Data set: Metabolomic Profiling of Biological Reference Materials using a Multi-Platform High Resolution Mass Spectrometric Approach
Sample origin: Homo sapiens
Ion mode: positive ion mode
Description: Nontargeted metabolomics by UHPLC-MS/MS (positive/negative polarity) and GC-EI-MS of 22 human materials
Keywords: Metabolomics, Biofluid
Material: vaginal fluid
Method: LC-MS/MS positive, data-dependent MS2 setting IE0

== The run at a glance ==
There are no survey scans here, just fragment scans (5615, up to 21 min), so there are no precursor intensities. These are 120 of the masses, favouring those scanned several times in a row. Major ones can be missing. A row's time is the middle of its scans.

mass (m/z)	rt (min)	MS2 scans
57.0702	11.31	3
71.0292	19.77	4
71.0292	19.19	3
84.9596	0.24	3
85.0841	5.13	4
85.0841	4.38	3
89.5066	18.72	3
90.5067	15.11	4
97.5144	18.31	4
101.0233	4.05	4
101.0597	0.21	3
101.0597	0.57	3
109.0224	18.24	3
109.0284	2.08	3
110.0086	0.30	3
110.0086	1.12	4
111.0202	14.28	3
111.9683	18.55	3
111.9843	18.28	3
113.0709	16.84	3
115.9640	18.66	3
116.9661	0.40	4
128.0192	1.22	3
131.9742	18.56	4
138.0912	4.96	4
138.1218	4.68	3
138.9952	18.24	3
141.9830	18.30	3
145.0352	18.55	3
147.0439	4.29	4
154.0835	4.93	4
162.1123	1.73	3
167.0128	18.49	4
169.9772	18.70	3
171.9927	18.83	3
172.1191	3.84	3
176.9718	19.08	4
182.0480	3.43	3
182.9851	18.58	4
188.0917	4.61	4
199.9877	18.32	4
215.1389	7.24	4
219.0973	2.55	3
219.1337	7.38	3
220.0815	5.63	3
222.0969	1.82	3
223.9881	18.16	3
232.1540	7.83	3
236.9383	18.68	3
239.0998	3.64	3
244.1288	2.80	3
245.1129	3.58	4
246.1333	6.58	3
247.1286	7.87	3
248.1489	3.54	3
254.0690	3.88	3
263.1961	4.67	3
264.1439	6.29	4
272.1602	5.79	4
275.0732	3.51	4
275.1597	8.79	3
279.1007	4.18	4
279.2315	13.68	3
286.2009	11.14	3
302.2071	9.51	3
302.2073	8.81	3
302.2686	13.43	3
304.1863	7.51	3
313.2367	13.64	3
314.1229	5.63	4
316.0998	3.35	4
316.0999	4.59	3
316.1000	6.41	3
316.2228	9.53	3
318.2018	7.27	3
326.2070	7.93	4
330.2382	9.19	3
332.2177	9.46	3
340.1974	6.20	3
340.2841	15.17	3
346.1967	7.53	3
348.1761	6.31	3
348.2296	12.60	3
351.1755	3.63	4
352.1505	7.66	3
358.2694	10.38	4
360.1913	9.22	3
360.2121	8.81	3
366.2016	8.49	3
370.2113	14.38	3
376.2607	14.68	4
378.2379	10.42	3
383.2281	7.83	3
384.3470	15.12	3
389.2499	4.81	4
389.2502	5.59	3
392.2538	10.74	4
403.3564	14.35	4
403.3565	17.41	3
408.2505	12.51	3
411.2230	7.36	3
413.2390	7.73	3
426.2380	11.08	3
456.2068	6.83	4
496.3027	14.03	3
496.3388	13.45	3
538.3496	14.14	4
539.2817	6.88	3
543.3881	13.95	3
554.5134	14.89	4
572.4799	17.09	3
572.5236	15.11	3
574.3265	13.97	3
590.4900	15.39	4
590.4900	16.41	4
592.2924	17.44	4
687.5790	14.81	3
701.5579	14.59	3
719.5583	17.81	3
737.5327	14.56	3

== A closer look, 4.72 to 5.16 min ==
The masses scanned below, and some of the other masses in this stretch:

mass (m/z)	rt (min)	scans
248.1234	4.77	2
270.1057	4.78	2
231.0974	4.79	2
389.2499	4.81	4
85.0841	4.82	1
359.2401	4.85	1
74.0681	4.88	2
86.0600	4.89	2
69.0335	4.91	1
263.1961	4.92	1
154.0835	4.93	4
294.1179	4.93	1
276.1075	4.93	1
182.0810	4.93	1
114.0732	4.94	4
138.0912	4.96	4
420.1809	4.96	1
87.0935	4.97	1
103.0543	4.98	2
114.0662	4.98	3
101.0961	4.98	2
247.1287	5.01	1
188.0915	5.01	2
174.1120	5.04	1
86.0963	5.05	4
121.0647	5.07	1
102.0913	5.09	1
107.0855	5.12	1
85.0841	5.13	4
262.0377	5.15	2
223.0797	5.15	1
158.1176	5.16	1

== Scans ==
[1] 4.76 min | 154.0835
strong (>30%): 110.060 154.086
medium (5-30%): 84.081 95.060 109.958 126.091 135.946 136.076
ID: Ion C8H12NO2+, likely [M+H]+ of C8H11NO2; structure open. (p = 0.75).
Fragment ions: 84.081 = C5H10N+ loss of C3H2O2; 110.060 = C6H8NO+ loss of C2H4O; 126.091 = C7H12NO+ loss of CO; 136.076 = C8H10NO+ loss of H2O; 154.086 = precursor

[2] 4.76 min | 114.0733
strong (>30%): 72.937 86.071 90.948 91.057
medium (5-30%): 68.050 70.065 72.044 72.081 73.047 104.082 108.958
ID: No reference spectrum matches. Formula: undetermined.

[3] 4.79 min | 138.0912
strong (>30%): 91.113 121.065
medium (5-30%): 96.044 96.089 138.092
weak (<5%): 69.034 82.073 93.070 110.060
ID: Ion formula C8H12NO+; adduct and structure open.

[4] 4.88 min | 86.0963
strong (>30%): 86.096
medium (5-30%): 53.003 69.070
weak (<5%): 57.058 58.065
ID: Ion formula C5H12N+; adduct and structure open. May be an in-source fragment. (p = 1.00).
Fragment ions: 58.065 = C3H8N+ loss of C2H4; 69.070 = C5H9+ loss of NH3; 86.096 = precursor

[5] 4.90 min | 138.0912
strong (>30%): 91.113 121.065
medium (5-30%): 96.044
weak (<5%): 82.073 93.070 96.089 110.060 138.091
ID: Ion formula C8H12NO+; adduct and structure open. (p = 0.99).
Fragment ions: 96.044 = C5H6NO+ loss of C3H6; 121.065 = C8H9O+ loss of NH3; 138.091 = precursor

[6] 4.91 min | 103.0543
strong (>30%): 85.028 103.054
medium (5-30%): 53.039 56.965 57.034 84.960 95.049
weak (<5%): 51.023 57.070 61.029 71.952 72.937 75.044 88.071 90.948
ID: Ion formula probably C8H7+. This ion alone may not settle the call.

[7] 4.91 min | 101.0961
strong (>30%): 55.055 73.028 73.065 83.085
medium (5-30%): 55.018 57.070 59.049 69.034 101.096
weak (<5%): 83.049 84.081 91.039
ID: Ion C6H13O+, likely [M+H]+ of C6H12O; structure open. (p = 0.78).
Fragment ions: 55.055 = C4H7+ loss of C2H6O; 57.070 = C4H9+ loss of C2H4O; 59.049 = C3H7O+ loss of C3H6; 73.065 = C4H9O+ loss of C2H4; 83.085 = C6H11+ loss of H2O; 101.096 = precursor

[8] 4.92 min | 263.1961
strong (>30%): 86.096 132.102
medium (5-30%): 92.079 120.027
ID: Ion formula C12H27N2O4+; adduct and structure open. (p = 0.92). Likely class: Carboxylic acids and derivatives.
Fragment ions: 86.096 = C5H12N+; 132.102 = C6H14NO2+

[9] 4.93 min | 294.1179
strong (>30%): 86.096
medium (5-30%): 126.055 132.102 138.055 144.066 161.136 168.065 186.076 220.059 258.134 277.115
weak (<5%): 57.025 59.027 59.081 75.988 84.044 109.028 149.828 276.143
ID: Ion C11H20NO8+, likely [M+H]+ of C11H19NO8; structure open. (p = 0.85). Likely class: Organooxygen compounds.
Fragment ions: 84.044 = C4H6NO+; 86.096 = C5H12N+; 109.028 = C6H5O2+; 126.055 = C6H8NO2+; 132.102 = C6H14NO2+; 138.055 = C7H8NO2+; 144.066 = C6H10NO3+; 168.065 = C8H10NO3+; 186.076 = C8H12NO4+

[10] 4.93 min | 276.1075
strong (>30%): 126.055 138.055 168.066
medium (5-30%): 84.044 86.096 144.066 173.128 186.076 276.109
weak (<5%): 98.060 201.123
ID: Ion formula C11H18NO7+; adduct and structure open. (p = 1.00). Likely class: Organooxygen compounds.
Fragment ions: 84.044 = C4H6NO+; 86.096 = C5H12N+; 98.060 = C5H8NO+; 126.055 = C6H8NO2+; 138.055 = C7H8NO2+; 144.066 = C6H10NO3+; 168.066 = C8H10NO3+; 186.076 = C8H12NO4+ loss of C3H6O3; 276.109 = precursor

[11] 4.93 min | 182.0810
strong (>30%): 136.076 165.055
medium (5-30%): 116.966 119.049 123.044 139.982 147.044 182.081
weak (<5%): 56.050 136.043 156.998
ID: Neutral formula C9H11NO3 ([M+H]+); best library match Tyrosine, SMILES c1cc(CC(N)C(=O)O)ccc1O.
Fragment ions: 119.049 = C8H7O+ loss of CH5NO2; 123.044 = C7H7O2+ loss of C2H5NO; 136.076 = C8H10NO+ loss of CH2O2; 147.044 = C9H7O2+ loss of H2O + NH3; 165.055 = C9H9O3+ loss of NH3; 182.081 = precursor

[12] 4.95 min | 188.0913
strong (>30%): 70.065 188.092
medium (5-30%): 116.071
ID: Ion C8H14NO4+, likely [M+H]+ of C8H13NO4; structure open. (p = 0.94).
Fragment ions: 70.065 = C4H8N+; 116.071 = C5H10NO2+ loss of C3H4O2; 188.092 = precursor
Ranked candidates for C8H13NO4 [M+H]+: 2-[(2S)-pyrrolidine-2-carbonyl]oxypropanoic acid, CC(OC(=O)C1CCCN1)C(=O)O 10%; not listed 90%

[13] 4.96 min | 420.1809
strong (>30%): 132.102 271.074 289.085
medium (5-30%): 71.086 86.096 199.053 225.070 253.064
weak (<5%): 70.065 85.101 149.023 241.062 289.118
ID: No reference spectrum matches. Ranked ion formulas (unconfirmed): C17H30N3O7S+, score 0.14. Fragments with one fitting formula: 132.102 C6H14NO2+, 86.096 C5H12N+, 71.086 C5H11+. Commonly read as 86.096 (leucine or isoleucine immonium), though other structures fit.

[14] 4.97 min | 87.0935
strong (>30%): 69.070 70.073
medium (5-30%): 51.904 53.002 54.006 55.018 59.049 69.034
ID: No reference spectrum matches. Formula: undetermined.

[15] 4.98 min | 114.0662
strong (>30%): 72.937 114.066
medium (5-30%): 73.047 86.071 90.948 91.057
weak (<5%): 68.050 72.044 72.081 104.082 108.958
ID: Ion formula C4H8N3O+; adduct and structure open. May be an in-source fragment.

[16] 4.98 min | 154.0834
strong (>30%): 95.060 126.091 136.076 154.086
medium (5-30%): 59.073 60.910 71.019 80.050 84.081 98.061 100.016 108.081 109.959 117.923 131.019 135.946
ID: Ion C8H12NO2+, likely [M+H]+ of C8H11NO2; structure open. (p = 0.81).
Fragment ions: 80.050 = C5H6N+ loss of C3H6O2; 84.081 = C5H10N+ loss of C3H2O2; 98.061 = C5H8NO+ loss of C3H4O; 108.081 = C7H10N+ loss of CH2O2; 126.091 = C7H12NO+ loss of CO; 136.076 = C8H10NO+ loss of H2O; 154.086 = precursor
Ranked candidates for C8H11NO2 [M+H]+: 4-Deoxypyridoxine, Cc1ncc(CO)c(C)c1O 14%; 7-(hydroxymethyl)-1,2,5,8-tetrahydropyrrolizin-3-one, O=C1CCC2C(CO)=CCN12 5%; not listed 81%

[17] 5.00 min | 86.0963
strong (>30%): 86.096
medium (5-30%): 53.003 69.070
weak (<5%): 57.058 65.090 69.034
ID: Ion formula C5H12N+; adduct and structure open. May be an in-source fragment. (p = 1.00).
Fragment ions: 69.070 = C5H9+ loss of NH3; 86.096 = precursor

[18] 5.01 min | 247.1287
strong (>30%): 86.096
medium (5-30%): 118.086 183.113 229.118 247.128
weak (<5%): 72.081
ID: Ion C10H19N2O5+, likely [M+H]+ of C10H18N2O5; structure open. (p = 0.99). Likely class: Carboxylic acids and derivatives.
Fragment ions: 86.096 = C5H12N+; 118.086 = C5H12NO2+; 183.113 = C9H15N2O2+ loss of CH2O2 + H2O; 229.118 = C10H17N2O4+ loss of H2O; 247.128 = precursor
Ranked candidates for C10H18N2O5 [M+H]+: Ile-Asp, CCC(C)C(N)C(=O)NC(CC(=O)O)C(=O)O 14%; Leu-Asp, CC(C)CC(N)C(=O)NC(CC(=O)O)C(=O)O 12%; Asp-Ile, CCC(C)C(NC(=O)C(N)CC(=O)O)C(=O)O 3%; not listed 71%

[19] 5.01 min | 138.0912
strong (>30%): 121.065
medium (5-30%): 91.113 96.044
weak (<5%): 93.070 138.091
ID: Ion formula C8H12NO+; adduct and structure open. (p = 0.99).
Fragment ions: 96.044 = C5H6NO+ loss of C3H6; 121.065 = C8H9O+ loss of NH3; 138.091 = precursor

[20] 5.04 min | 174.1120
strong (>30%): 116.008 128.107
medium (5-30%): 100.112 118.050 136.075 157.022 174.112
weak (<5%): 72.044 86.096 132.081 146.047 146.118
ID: Ion formula C8H16NO3+; adduct and structure open. (p = 1.00). Likely class: Carboxylic acids and derivatives.
Fragment ions: 72.044 = C3H6NO+; 86.096 = C5H12N+ loss of C3H4O3; 100.112 = C6H14N+ loss of C2H2O3; 118.050 = C4H8NO3+ loss of C4H8; 128.107 = C7H14NO+ loss of CH2O2; 174.112 = precursor
Ranked candidates for C8H15NO3 [M+H]+: CC(C)CC(NCC=O)C(=O)O (in silico) 14%; not listed 86%

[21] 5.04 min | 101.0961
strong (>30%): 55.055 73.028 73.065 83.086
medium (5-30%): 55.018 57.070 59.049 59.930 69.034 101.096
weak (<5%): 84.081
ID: Ion C6H13O+, likely [M+H]+ of C6H12O; structure open. (p = 0.78).
Fragment ions: 55.055 = C4H7+ loss of C2H6O; 57.070 = C4H9+ loss of C2H4O; 59.049 = C3H7O+ loss of C3H6; 73.065 = C4H9O+ loss of C2H4; 83.086 = C6H11+ loss of H2O; 101.096 = precursor

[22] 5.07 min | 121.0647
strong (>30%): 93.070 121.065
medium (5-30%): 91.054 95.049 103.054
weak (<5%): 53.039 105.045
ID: Ion formula C8H9O+; adduct and structure open. (p = 1.00).
Fragment ions: 53.039 = C4H5+ loss of C4H4O; 91.054 = C7H7+ loss of CH2O; 93.070 = C7H9+ loss of CO; 95.049 = C6H7O+ loss of C2H2; 103.054 = C8H7+ loss of H2O; 121.065 = precursor

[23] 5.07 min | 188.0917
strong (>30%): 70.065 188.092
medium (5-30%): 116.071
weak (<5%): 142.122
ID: Ion C8H14NO4+, likely [M+H]+ of C8H13NO4; structure open. (p = 0.93). Likely class: Carboxylic acids and derivatives.
Fragment ions: 70.065 = C4H8N+; 116.071 = C5H10NO2+ loss of C3H4O2; 188.092 = precursor
Ranked candidates for C8H13NO4 [M+H]+: 2-[(2S)-pyrrolidine-2-carbonyl]oxypropanoic acid, CC(OC(=O)C1CCCN1)C(=O)O 10%; not listed 90%

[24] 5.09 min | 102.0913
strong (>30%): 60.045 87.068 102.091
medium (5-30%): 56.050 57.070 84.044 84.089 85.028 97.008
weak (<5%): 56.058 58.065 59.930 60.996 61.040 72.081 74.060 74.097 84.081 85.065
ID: Ion formula C5H12NO+; adduct and structure open. (p = 1.00).
Fragment ions: 56.050 = C3H6N+ loss of C2H6O; 57.070 = C4H9+ loss of CH3NO; 58.065 = C3H8N+ loss of C2H4O; 60.045 = C2H6NO+ loss of C3H6; 74.060 = C3H8NO+ loss of C2H4; 74.097 = C4H12N+ loss of CO; 84.081 = C5H10N+ loss of H2O; 85.065 = C5H9O+ loss of NH3; 102.091 = precursor

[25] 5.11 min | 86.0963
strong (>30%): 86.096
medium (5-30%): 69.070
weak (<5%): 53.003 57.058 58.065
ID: Ion formula C5H12N+; adduct and structure open. May be an in-source fragment. (p = 1.00).
Fragment ions: 58.065 = C3H8N+ loss of C2H4; 69.070 = C5H9+ loss of NH3; 86.096 = precursor

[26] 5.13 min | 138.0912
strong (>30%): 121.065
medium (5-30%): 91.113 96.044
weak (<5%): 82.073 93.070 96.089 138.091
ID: Ion formula C8H12NO+; adduct and structure open. (p = 0.99).
Fragment ions: 96.044 = C5H6NO+ loss of C3H6; 121.065 = C8H9O+ loss of NH3; 138.091 = precursor

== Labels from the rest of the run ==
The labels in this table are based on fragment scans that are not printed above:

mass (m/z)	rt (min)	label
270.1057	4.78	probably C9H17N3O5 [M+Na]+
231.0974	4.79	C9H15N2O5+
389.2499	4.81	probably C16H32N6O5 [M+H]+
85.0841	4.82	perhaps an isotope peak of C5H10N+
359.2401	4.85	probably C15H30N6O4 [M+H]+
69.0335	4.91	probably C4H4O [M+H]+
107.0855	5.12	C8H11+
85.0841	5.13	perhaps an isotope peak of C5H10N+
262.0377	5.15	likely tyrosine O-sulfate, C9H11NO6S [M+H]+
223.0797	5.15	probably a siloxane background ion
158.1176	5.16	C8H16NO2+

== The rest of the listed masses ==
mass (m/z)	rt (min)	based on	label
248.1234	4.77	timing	probably [M+H]+ of the molecule that gives 270.1057 (C9H17N3O5)
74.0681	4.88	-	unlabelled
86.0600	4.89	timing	probably [M+NH4]+ of the molecule that gives 69.0335 (C4H4O)
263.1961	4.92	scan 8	C12H27N2O4+
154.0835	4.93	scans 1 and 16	probably C8H11NO2 [M+H]+
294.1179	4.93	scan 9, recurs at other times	probably C11H19NO8 [M+H]+ (perhaps background, or a peak's tail)
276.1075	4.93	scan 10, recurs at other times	C11H18NO7+ (perhaps background, or a peak's tail)
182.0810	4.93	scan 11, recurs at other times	putatively Tyrosine, C9H11NO3 [M+H]+ (perhaps background, or a peak's tail)
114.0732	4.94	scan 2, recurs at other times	unlabelled (perhaps background, or a peak's tail)
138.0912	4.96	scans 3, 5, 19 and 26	probably C8H12NO+
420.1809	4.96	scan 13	unlabelled
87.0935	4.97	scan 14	unlabelled
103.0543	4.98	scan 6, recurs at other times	tentatively C8H7+ (perhaps background, or a peak's tail)
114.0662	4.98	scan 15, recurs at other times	probably C4H8N3O+ (perhaps background, or a peak's tail)
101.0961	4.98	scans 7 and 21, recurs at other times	probably C6H12O [M+H]+ (perhaps background, or a peak's tail)
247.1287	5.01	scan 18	probably C10H18N2O5 [M+H]+
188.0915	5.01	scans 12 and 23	probably C8H13NO4 [M+H]+
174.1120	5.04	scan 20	C8H16NO3+
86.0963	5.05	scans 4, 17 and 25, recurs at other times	C5H12N+ (perhaps background, or a peak's tail)
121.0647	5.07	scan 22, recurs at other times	C8H9O+ (perhaps background, or a peak's tail)
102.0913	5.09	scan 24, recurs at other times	C5H12NO+ (perhaps background, or a peak's tail)

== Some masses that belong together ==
- At 4.78 min, 2 masses probably come from one molecule, C9H17N3O5: 270.1057 [M+Na]+ and 248.1234 [M+H]+.
- At 4.91 min, 2 masses probably come from one molecule, C4H4O: 69.0335 [M+H]+ and 86.0600 [M+NH4]+.